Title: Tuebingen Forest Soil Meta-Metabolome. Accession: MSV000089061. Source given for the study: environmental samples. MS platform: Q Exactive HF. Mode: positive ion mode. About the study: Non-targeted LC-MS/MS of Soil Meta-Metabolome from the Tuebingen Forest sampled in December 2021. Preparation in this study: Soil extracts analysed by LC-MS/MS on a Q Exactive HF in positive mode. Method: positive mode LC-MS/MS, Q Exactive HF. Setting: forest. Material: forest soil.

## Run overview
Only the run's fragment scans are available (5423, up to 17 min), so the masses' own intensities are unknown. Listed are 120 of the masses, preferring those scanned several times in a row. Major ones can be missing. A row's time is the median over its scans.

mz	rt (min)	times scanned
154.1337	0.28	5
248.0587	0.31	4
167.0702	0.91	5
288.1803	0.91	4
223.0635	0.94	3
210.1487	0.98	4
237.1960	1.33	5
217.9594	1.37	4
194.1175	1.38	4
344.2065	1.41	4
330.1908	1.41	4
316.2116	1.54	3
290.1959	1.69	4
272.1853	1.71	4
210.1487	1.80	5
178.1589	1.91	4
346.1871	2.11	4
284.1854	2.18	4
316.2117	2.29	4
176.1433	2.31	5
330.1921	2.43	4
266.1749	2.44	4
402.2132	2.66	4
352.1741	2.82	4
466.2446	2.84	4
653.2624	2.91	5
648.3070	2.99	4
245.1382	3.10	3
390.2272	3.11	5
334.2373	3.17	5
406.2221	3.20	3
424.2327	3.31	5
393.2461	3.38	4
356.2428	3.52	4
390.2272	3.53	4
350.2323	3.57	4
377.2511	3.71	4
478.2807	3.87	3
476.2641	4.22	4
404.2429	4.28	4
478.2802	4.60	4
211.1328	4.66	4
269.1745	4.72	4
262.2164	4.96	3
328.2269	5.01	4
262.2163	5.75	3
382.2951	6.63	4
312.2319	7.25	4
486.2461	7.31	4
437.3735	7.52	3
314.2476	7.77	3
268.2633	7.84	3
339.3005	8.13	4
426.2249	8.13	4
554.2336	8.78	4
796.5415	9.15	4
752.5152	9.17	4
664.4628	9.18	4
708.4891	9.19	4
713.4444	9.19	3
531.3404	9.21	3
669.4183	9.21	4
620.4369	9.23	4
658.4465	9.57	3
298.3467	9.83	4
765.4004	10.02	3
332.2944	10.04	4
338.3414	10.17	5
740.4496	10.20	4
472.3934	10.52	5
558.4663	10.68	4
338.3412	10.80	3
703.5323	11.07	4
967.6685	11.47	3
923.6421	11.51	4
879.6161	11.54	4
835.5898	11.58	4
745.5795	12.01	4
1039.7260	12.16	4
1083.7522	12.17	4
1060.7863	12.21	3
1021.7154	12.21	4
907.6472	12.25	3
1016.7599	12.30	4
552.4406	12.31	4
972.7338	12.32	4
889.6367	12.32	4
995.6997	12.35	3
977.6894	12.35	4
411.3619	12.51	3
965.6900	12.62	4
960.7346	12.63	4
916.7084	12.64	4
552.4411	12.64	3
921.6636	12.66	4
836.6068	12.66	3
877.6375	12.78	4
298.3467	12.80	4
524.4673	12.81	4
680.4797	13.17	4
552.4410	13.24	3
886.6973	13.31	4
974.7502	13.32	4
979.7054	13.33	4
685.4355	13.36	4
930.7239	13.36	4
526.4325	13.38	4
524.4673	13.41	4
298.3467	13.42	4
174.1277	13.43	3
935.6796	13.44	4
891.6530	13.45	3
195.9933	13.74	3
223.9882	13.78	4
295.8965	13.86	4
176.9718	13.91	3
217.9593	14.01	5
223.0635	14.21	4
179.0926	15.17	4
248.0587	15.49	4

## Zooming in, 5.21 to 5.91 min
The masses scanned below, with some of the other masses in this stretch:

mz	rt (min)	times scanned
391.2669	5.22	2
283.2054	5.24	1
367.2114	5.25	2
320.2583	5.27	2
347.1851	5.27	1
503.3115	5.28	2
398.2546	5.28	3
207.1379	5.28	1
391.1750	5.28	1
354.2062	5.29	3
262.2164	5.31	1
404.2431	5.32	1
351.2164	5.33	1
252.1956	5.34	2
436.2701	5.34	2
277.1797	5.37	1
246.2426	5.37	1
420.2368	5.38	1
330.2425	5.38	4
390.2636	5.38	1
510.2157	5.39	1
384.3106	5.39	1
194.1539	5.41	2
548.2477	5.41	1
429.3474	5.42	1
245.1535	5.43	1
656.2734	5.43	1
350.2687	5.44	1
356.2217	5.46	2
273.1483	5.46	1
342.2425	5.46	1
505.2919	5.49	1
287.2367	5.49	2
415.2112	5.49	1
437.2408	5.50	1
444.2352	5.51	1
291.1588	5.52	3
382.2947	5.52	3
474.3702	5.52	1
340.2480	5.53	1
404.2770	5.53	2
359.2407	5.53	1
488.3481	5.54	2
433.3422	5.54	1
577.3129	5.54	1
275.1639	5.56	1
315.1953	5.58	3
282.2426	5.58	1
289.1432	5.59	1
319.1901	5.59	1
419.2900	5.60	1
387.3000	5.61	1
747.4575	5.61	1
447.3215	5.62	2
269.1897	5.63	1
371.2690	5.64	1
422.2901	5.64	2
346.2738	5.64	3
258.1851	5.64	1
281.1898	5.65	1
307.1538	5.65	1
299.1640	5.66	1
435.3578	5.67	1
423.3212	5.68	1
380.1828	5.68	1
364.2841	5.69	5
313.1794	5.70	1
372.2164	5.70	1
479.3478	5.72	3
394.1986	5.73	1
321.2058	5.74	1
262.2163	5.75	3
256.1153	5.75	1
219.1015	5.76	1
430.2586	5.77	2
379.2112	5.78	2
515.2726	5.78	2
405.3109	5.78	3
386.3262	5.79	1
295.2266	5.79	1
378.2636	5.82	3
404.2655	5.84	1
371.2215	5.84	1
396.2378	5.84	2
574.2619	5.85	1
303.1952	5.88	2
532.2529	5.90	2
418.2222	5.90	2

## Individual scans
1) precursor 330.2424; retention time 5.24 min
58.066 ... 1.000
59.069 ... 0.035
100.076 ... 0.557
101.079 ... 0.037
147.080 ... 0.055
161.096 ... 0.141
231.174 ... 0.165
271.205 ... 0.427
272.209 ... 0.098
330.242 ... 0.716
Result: Small ions: 161.096 C11H13O+, 147.080 C10H11O+, 100.076 C5H10NO+. No formula scored well. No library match.

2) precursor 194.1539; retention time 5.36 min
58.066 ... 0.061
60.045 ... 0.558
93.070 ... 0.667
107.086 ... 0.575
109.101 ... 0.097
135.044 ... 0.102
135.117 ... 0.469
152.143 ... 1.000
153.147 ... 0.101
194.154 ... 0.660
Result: Composition C12H20NO+; not identified further.
Peak assignments: 58.066 C3H8N+ | 60.045 C2H6NO+ | 93.070 C7H9+ | 107.086 C8H11+ (C4H9NO lost) | 109.101 C8H13+ (C4H7NO lost) | 152.143 C10H18N+ (C2H2O lost) | 194.154 precursor

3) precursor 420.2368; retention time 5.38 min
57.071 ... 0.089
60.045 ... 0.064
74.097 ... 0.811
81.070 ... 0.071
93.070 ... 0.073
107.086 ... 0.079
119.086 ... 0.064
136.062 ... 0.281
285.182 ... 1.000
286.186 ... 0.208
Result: Small ions: 119.086 C9H11+, 107.086 C8H11+, 93.070 C7H9+, 81.070 C6H9+, 74.097 C4H12N+. No formula scored well. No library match.

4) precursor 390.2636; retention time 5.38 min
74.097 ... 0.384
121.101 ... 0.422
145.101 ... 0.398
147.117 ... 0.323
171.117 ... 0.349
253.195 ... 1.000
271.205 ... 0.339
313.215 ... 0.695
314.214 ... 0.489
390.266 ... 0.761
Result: Composition C23H36NO4+; not identified further.
Peak assignments: 74.097 C4H12N+ | 253.195 C19H25+ | 271.205 C19H27O+ | 390.266 precursor

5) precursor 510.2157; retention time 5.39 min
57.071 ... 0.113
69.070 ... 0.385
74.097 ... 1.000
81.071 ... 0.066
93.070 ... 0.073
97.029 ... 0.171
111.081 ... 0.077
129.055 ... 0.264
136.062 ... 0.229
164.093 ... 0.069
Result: Small ions: 164.093 C7H10N5+, 129.055 C6H9O3+, 111.081 C7H11O+, 97.029 C5H5O2+, 93.070 C7H9+, 74.097 C4H12N+. No formula scored well. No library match.

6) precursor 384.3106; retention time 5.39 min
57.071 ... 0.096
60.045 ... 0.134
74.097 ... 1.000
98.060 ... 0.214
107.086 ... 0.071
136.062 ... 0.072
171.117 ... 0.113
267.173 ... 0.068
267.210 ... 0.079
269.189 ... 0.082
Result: Ion formula probably C22H42NO4+.
Peak assignments: 57.071 C4H9+ | 60.045 C2H6NO+ | 74.097 C4H12N+ | 98.060 C5H8NO+ | 107.086 C8H11+

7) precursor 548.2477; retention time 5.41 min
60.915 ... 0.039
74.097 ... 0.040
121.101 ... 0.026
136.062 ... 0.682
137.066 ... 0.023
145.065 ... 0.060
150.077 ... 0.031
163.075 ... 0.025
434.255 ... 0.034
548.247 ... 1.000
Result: Small ions: 145.065 C10H9O+. No formula scored well. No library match.

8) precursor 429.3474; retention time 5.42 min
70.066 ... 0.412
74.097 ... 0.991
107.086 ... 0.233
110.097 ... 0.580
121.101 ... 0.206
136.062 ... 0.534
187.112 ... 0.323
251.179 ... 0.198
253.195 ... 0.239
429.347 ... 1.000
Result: Small ions: 110.097 C7H12N+, 107.086 C8H11+, 74.097 C4H12N+. No formula scored well. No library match.

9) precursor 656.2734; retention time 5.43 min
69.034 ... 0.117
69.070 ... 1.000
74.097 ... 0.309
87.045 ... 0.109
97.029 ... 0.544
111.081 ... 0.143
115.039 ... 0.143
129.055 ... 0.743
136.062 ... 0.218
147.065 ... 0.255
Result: Small ions: 147.065 C6H11O4+, 129.055 C6H9O3+, 115.039 C5H7O3+, 111.081 C7H11O+, 97.029 C5H5O2+, 87.045 C4H7O2+, 69.034 C4H5O+. No formula scored well. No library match.

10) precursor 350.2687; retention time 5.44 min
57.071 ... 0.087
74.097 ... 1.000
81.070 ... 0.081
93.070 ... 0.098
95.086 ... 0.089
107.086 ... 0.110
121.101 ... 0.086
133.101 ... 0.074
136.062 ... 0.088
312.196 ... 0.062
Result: Composition C21H36NO3+; not identified further.
Peak assignments: 57.071 C4H9+ | 81.070 C6H9+ | 93.070 C7H9+ | 95.086 C7H11+ | 107.086 C8H11+

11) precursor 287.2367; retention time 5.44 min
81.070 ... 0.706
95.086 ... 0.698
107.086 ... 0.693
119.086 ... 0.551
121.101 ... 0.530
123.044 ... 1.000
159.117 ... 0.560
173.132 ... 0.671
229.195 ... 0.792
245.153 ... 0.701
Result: Composition C20H31O+; not identified further.
Peak assignments: 81.070 C6H9+ | 95.086 C7H11+ | 107.086 C8H11+ | 119.086 C9H11+ | 229.195 C17H25+ (C3H6O lost)

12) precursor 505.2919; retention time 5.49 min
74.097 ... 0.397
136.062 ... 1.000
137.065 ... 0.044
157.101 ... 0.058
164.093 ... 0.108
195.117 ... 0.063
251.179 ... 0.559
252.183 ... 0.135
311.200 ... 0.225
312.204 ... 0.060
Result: Small ions: 164.093 C7H10N5+, 74.097 C4H12N+. Ranked ion formulas (unconfirmed): C28H37N6O3+, score 0.11. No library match.

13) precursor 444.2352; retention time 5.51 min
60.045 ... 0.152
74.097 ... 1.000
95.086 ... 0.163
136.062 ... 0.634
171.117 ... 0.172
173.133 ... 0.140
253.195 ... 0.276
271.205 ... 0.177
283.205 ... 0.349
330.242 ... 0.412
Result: Composition C23H35NNaO6+; not identified further. Another ion of the same compound would help confirm this.
Peak assignments: 60.045 C2H6NO+ | 74.097 C4H12N+ | 95.086 C7H11+ | 253.195 C19H25+ | 271.205 C19H27O+ | 283.205 C20H27O+ | 330.242 C21H32NO2+

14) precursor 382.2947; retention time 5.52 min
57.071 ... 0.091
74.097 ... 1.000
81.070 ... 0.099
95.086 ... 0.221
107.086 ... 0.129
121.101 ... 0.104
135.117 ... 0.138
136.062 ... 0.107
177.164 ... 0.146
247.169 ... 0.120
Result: Composition C22H40NO4+; not identified further.
Peak assignments: 57.071 C4H9+ | 81.070 C6H9+ | 95.086 C7H11+ | 107.086 C8H11+ | 177.164 C13H21+

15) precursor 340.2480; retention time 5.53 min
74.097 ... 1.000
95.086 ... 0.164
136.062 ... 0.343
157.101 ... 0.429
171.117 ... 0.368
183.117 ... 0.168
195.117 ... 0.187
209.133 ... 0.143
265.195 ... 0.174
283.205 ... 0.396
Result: Ion formula probably C19H34NO4+.
Peak assignments: 74.097 C4H12N+ | 95.086 C7H11+ | 183.117 C14H15+ | 209.133 C16H17+

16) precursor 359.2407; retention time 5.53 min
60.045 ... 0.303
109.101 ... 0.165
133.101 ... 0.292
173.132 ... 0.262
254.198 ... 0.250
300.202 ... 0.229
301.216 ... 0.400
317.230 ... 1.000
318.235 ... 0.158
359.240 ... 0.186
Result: Composition C22H32NO3+; not identified further. Likely class: Prenol lipids. The selected precursor is its M+1 isotope peak.

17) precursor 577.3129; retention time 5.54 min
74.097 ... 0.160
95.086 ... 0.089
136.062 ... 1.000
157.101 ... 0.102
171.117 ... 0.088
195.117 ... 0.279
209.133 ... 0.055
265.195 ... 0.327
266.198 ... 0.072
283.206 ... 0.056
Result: Small ions: 95.086 C7H11+, 74.097 C4H12N+. No formula scored well. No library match.

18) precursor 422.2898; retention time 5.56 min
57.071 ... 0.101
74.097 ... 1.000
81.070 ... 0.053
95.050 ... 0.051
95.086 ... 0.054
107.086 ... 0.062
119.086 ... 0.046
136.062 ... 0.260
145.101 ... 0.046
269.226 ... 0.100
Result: Composition C24H40NO5+; not identified further.
Peak assignments: 57.071 C4H9+ | 81.070 C6H9+ | 95.050 C6H7O+ | 95.086 C7H11+ | 107.086 C8H11+ | 119.086 C9H11+ | 269.226 C20H29+

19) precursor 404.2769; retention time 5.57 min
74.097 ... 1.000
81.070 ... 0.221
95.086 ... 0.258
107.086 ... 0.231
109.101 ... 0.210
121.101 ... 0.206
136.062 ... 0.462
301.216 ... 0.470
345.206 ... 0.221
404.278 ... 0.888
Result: Composition C22H39NNaO4+; not identified further. Another ion of the same compound would help confirm this.
Peak assignments: 74.097 C4H12N+ | 81.070 C6H9+ | 95.086 C7H11+ | 107.086 C8H11+ | 109.101 C8H13+ | 301.216 C20H29O2+ | 404.278 precursor

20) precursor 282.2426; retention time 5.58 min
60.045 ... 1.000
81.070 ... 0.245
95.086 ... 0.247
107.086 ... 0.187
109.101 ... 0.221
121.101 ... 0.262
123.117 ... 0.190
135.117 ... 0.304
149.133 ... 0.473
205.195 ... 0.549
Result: Composition C17H32NO2+; not identified further.
Peak assignments: 81.070 C6H9+ | 95.086 C7H11+ | 107.086 C8H11+ | 109.101 C8H13+ | 149.133 C11H17+ | 205.195 C15H25+ (C2H7NO2 lost)

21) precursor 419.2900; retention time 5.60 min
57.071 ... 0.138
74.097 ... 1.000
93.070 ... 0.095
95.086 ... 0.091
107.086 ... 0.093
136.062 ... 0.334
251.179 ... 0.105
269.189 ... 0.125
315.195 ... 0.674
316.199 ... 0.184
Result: Composition C24H39N2O4+; not identified further. Another ion of the same compound would help confirm this.
Peak assignments: 57.071 C4H9+ | 74.097 C4H12N+ | 93.070 C7H9+ | 95.086 C7H11+ | 107.086 C8H11+ | 269.189 C19H25O+ | 315.195 C20H27O3+

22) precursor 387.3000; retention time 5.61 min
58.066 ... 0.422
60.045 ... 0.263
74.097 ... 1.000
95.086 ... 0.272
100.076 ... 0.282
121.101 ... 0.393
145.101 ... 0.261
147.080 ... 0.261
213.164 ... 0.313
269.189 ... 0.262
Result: Composition C24H39N2O2+; not identified further. Another ion of the same compound would help confirm this.
Peak assignments: 58.066 C3H8N+ | 60.045 C2H6NO+ | 74.097 C4H12N+ | 95.086 C7H11+ | 100.076 C5H10NO+ | 147.080 C10H11O+ | 213.164 C16H21+

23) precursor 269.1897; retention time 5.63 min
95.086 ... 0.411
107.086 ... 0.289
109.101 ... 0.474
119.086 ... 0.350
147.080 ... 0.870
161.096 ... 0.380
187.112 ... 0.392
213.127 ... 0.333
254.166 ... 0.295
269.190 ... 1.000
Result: Composition C19H25O+; not identified further.
Peak assignments: 95.086 C7H11+ | 107.086 C8H11+ | 109.101 C8H13+ | 119.086 C9H11+ | 147.080 C10H11O+ | 161.096 C11H13O+ | 187.112 C13H15O+ (C6H10 lost) | 213.127 C15H17O+ (C4H8 lost) | 254.166 C18H22O+• | 269.190 precursor

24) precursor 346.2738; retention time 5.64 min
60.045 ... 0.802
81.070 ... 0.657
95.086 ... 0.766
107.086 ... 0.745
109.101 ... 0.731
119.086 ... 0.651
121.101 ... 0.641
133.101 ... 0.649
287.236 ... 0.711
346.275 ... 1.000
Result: Composition C22H36NO2+; not identified further.
Peak assignments: 60.045 C2H6NO+ | 81.070 C6H9+ | 95.086 C7H11+ | 107.086 C8H11+ | 109.101 C8H13+ | 119.086 C9H11+ | 346.275 precursor

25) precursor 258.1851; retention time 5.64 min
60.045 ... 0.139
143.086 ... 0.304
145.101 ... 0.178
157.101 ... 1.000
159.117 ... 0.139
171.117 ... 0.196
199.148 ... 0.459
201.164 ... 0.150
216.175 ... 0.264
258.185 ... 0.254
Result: Composition C17H24NO+; not identified further.
Peak assignments: 60.045 C2H6NO+ | 143.086 C11H11+ | 199.148 C15H19+ (C2H5NO lost) | 201.164 C15H21+ (C2H3NO lost) | 216.175 C15H22N+ (C2H2O lost) | 258.185 precursor

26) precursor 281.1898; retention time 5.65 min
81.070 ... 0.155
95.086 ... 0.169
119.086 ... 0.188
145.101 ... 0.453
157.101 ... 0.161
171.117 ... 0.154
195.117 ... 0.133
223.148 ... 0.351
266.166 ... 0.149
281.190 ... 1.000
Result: Composition C20H25O+; not identified further.
Peak assignments: 81.070 C6H9+ | 95.086 C7H11+ | 119.086 C9H11+ | 195.117 C15H15+ (C5H10O lost) | 223.148 C17H19+ (C3H6O lost) | 281.190 precursor

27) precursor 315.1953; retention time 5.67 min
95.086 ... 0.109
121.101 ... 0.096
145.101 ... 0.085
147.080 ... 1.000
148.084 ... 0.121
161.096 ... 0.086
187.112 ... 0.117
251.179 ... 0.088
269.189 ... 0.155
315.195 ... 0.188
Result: Composition C20H27O3+; not identified further.
Peak assignments: 95.086 C7H11+ | 147.080 C10H11O+ | 161.096 C11H13O+ | 187.112 C13H15O+ | 251.179 C19H23+ (CH2O2 + H2O lost) | 269.189 C19H25O+ (CH2O2 lost) | 315.195 precursor

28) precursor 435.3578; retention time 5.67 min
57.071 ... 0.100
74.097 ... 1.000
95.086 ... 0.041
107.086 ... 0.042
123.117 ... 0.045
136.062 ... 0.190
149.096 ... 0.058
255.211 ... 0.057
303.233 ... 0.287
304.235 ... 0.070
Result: Ranked ion formulas (unconfirmed): C26H47N2O3+, score 0.56. The first would be C26H46N2O3 as [M+H]+. Under C26H47N2O3+: assigned ions: 303.233 C20H31O2+, 149.096 C10H13O+, 107.086 C8H11+, 95.086 C7H11+, 74.097 C4H12N+, 57.071 C4H9+. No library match.

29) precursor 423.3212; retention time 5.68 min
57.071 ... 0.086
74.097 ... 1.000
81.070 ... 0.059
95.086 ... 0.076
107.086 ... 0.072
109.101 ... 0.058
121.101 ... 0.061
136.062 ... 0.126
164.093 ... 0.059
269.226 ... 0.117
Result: Composition C24H43N2O4+; not identified further. Another ion of the same compound would help confirm this.
Peak assignments: 57.071 C4H9+ | 74.097 C4H12N+ | 81.070 C6H9+ | 95.086 C7H11+ | 107.086 C8H11+ | 109.101 C8H13+

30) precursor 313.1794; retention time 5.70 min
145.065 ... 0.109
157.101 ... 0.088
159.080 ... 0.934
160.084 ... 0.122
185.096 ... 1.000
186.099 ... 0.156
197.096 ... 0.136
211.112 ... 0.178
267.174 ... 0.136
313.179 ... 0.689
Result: Composition C20H25O3+; not identified further.
Peak assignments: 145.065 C10H9O+ | 159.080 C11H11O+ | 185.096 C13H13O+ | 197.096 C14H13O+ | 211.112 C15H15O+ | 267.174 C19H23O+ (CH2O2 lost) | 313.179 precursor

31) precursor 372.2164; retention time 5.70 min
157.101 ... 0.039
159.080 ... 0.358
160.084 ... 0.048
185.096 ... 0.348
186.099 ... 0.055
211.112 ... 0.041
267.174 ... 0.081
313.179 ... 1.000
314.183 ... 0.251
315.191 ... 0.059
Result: Composition C22H30NO4+; not identified further.
Peak assignments: 159.080 C11H11O+ | 185.096 C13H13O+ | 211.112 C15H15O+ | 267.174 C19H23O+ | 313.179 C20H25O3+ (C2H5NO lost)

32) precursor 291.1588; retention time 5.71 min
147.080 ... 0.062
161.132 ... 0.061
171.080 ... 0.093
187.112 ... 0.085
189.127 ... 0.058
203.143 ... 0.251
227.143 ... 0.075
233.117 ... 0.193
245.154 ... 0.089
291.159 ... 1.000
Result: Composition C17H23O4+; not identified further.
Peak assignments: 147.080 C10H11O+ | 161.132 C12H17+ | 171.080 C12H11O+ | 187.112 C13H15O+ | 189.127 C13H17O+ | 203.143 C14H19O+ (C3H4O3 lost) | 227.143 C16H19O+ (CH2O2 + H2O lost) | 233.117 C14H17O3+ (C3H6O lost) | 245.154 C16H21O2+ (CH2O2 lost) | 291.159 precursor

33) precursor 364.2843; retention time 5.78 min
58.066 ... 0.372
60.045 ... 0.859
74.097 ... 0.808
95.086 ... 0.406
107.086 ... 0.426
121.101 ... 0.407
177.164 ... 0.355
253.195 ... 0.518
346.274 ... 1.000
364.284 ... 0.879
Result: Composition C22H38NO3+; not identified further.
Peak assignments: 58.066 C3H8N+ | 60.045 C2H6NO+ | 74.097 C4H12N+ | 95.086 C7H11+ | 107.086 C8H11+ | 177.164 C13H21+ | 253.195 C19H25+ | 346.274 C22H36NO2+ (H2O lost) | 364.284 precursor

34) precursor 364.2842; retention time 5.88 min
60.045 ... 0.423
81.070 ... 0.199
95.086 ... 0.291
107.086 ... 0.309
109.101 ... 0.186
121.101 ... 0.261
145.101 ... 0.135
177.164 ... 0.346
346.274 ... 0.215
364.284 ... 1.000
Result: Composition C22H38NO3+; not identified further.
Peak assignments: 60.045 C2H6NO+ | 81.070 C6H9+ | 95.086 C7H11+ | 107.086 C8H11+ | 109.101 C8H13+ | 177.164 C13H21+ | 346.274 C22H36NO2+ (H2O lost) | 364.284 precursor

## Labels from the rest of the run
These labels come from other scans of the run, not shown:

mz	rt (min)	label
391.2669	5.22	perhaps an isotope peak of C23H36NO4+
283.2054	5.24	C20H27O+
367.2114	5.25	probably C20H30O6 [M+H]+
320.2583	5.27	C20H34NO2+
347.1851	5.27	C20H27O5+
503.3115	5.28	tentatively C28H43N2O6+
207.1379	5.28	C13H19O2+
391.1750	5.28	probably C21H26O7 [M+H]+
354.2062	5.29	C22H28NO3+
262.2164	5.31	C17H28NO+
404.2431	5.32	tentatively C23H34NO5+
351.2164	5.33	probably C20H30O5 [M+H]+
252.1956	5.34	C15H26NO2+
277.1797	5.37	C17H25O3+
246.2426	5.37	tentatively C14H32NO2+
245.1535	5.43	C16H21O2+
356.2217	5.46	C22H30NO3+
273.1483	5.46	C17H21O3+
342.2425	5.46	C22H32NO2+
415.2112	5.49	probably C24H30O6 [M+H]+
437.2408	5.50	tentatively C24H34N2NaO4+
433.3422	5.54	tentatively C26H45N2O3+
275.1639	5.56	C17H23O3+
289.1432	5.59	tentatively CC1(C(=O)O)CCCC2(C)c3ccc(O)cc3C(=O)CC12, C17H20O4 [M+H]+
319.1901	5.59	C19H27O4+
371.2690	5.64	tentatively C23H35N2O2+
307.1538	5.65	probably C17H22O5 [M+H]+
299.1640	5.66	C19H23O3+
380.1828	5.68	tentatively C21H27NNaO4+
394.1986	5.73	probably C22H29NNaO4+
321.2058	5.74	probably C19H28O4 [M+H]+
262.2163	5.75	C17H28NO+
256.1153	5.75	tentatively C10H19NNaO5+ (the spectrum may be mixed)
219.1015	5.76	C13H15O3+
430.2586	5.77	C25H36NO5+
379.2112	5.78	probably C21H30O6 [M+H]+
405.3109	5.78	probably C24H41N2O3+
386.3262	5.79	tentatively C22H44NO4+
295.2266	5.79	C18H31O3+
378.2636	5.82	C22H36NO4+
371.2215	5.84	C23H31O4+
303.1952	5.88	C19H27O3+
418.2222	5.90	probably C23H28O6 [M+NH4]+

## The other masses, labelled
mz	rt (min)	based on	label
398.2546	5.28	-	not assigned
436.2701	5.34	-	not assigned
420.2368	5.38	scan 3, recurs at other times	not assigned (perhaps background, or a peak's tail)
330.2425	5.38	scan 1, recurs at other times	not assigned (perhaps background, or a peak's tail)
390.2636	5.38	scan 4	C23H36NO4+
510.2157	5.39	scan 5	not assigned
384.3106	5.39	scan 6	tentatively C22H42NO4+
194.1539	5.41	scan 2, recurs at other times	C12H20NO+ (perhaps background, or a peak's tail)
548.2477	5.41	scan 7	not assigned
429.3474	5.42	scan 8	not assigned
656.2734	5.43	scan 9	not assigned
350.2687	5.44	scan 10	C21H36NO3+
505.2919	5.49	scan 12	not assigned
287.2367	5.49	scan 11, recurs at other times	C20H31O+ (perhaps background, or a peak's tail)
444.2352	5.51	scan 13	probably C23H35NNaO6+
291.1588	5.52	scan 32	C17H23O4+
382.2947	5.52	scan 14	C22H40NO4+
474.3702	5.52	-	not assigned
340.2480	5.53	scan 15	tentatively C19H34NO4+
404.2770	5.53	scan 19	probably C22H39NNaO4+
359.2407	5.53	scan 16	perhaps an isotope peak of C22H32NO3+
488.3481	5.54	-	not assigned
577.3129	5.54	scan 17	not assigned
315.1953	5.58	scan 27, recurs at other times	C20H27O3+ (perhaps background, or a peak's tail)
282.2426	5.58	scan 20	C17H32NO2+
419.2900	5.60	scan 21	probably C24H39N2O4+
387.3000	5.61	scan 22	probably C24H39N2O2+
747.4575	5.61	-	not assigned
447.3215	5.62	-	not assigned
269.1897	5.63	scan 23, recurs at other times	C19H25O+ (perhaps background, or a peak's tail)
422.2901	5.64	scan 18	C24H40NO5+
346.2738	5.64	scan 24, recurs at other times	C22H36NO2+ (perhaps background, or a peak's tail)
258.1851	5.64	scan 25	C17H24NO+
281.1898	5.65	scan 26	C20H25O+
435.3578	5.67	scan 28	not assigned
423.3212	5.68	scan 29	probably C24H43N2O4+
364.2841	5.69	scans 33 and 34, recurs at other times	C22H38NO3+ (perhaps background, or a peak's tail)
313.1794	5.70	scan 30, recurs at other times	C20H25O3+ (perhaps background, or a peak's tail)
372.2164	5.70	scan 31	C22H30NO4+
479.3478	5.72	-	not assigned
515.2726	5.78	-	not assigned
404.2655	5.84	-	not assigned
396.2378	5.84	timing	probably [M+NH4]+ of the molecule that gives 379.2112 (C21H30O6)
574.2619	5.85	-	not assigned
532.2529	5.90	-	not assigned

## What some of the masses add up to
- At 5.78 min, 2 masses probably come from one molecule, C21H30O6: 379.2112 [M+H]+ and 396.2378 [M+NH4]+.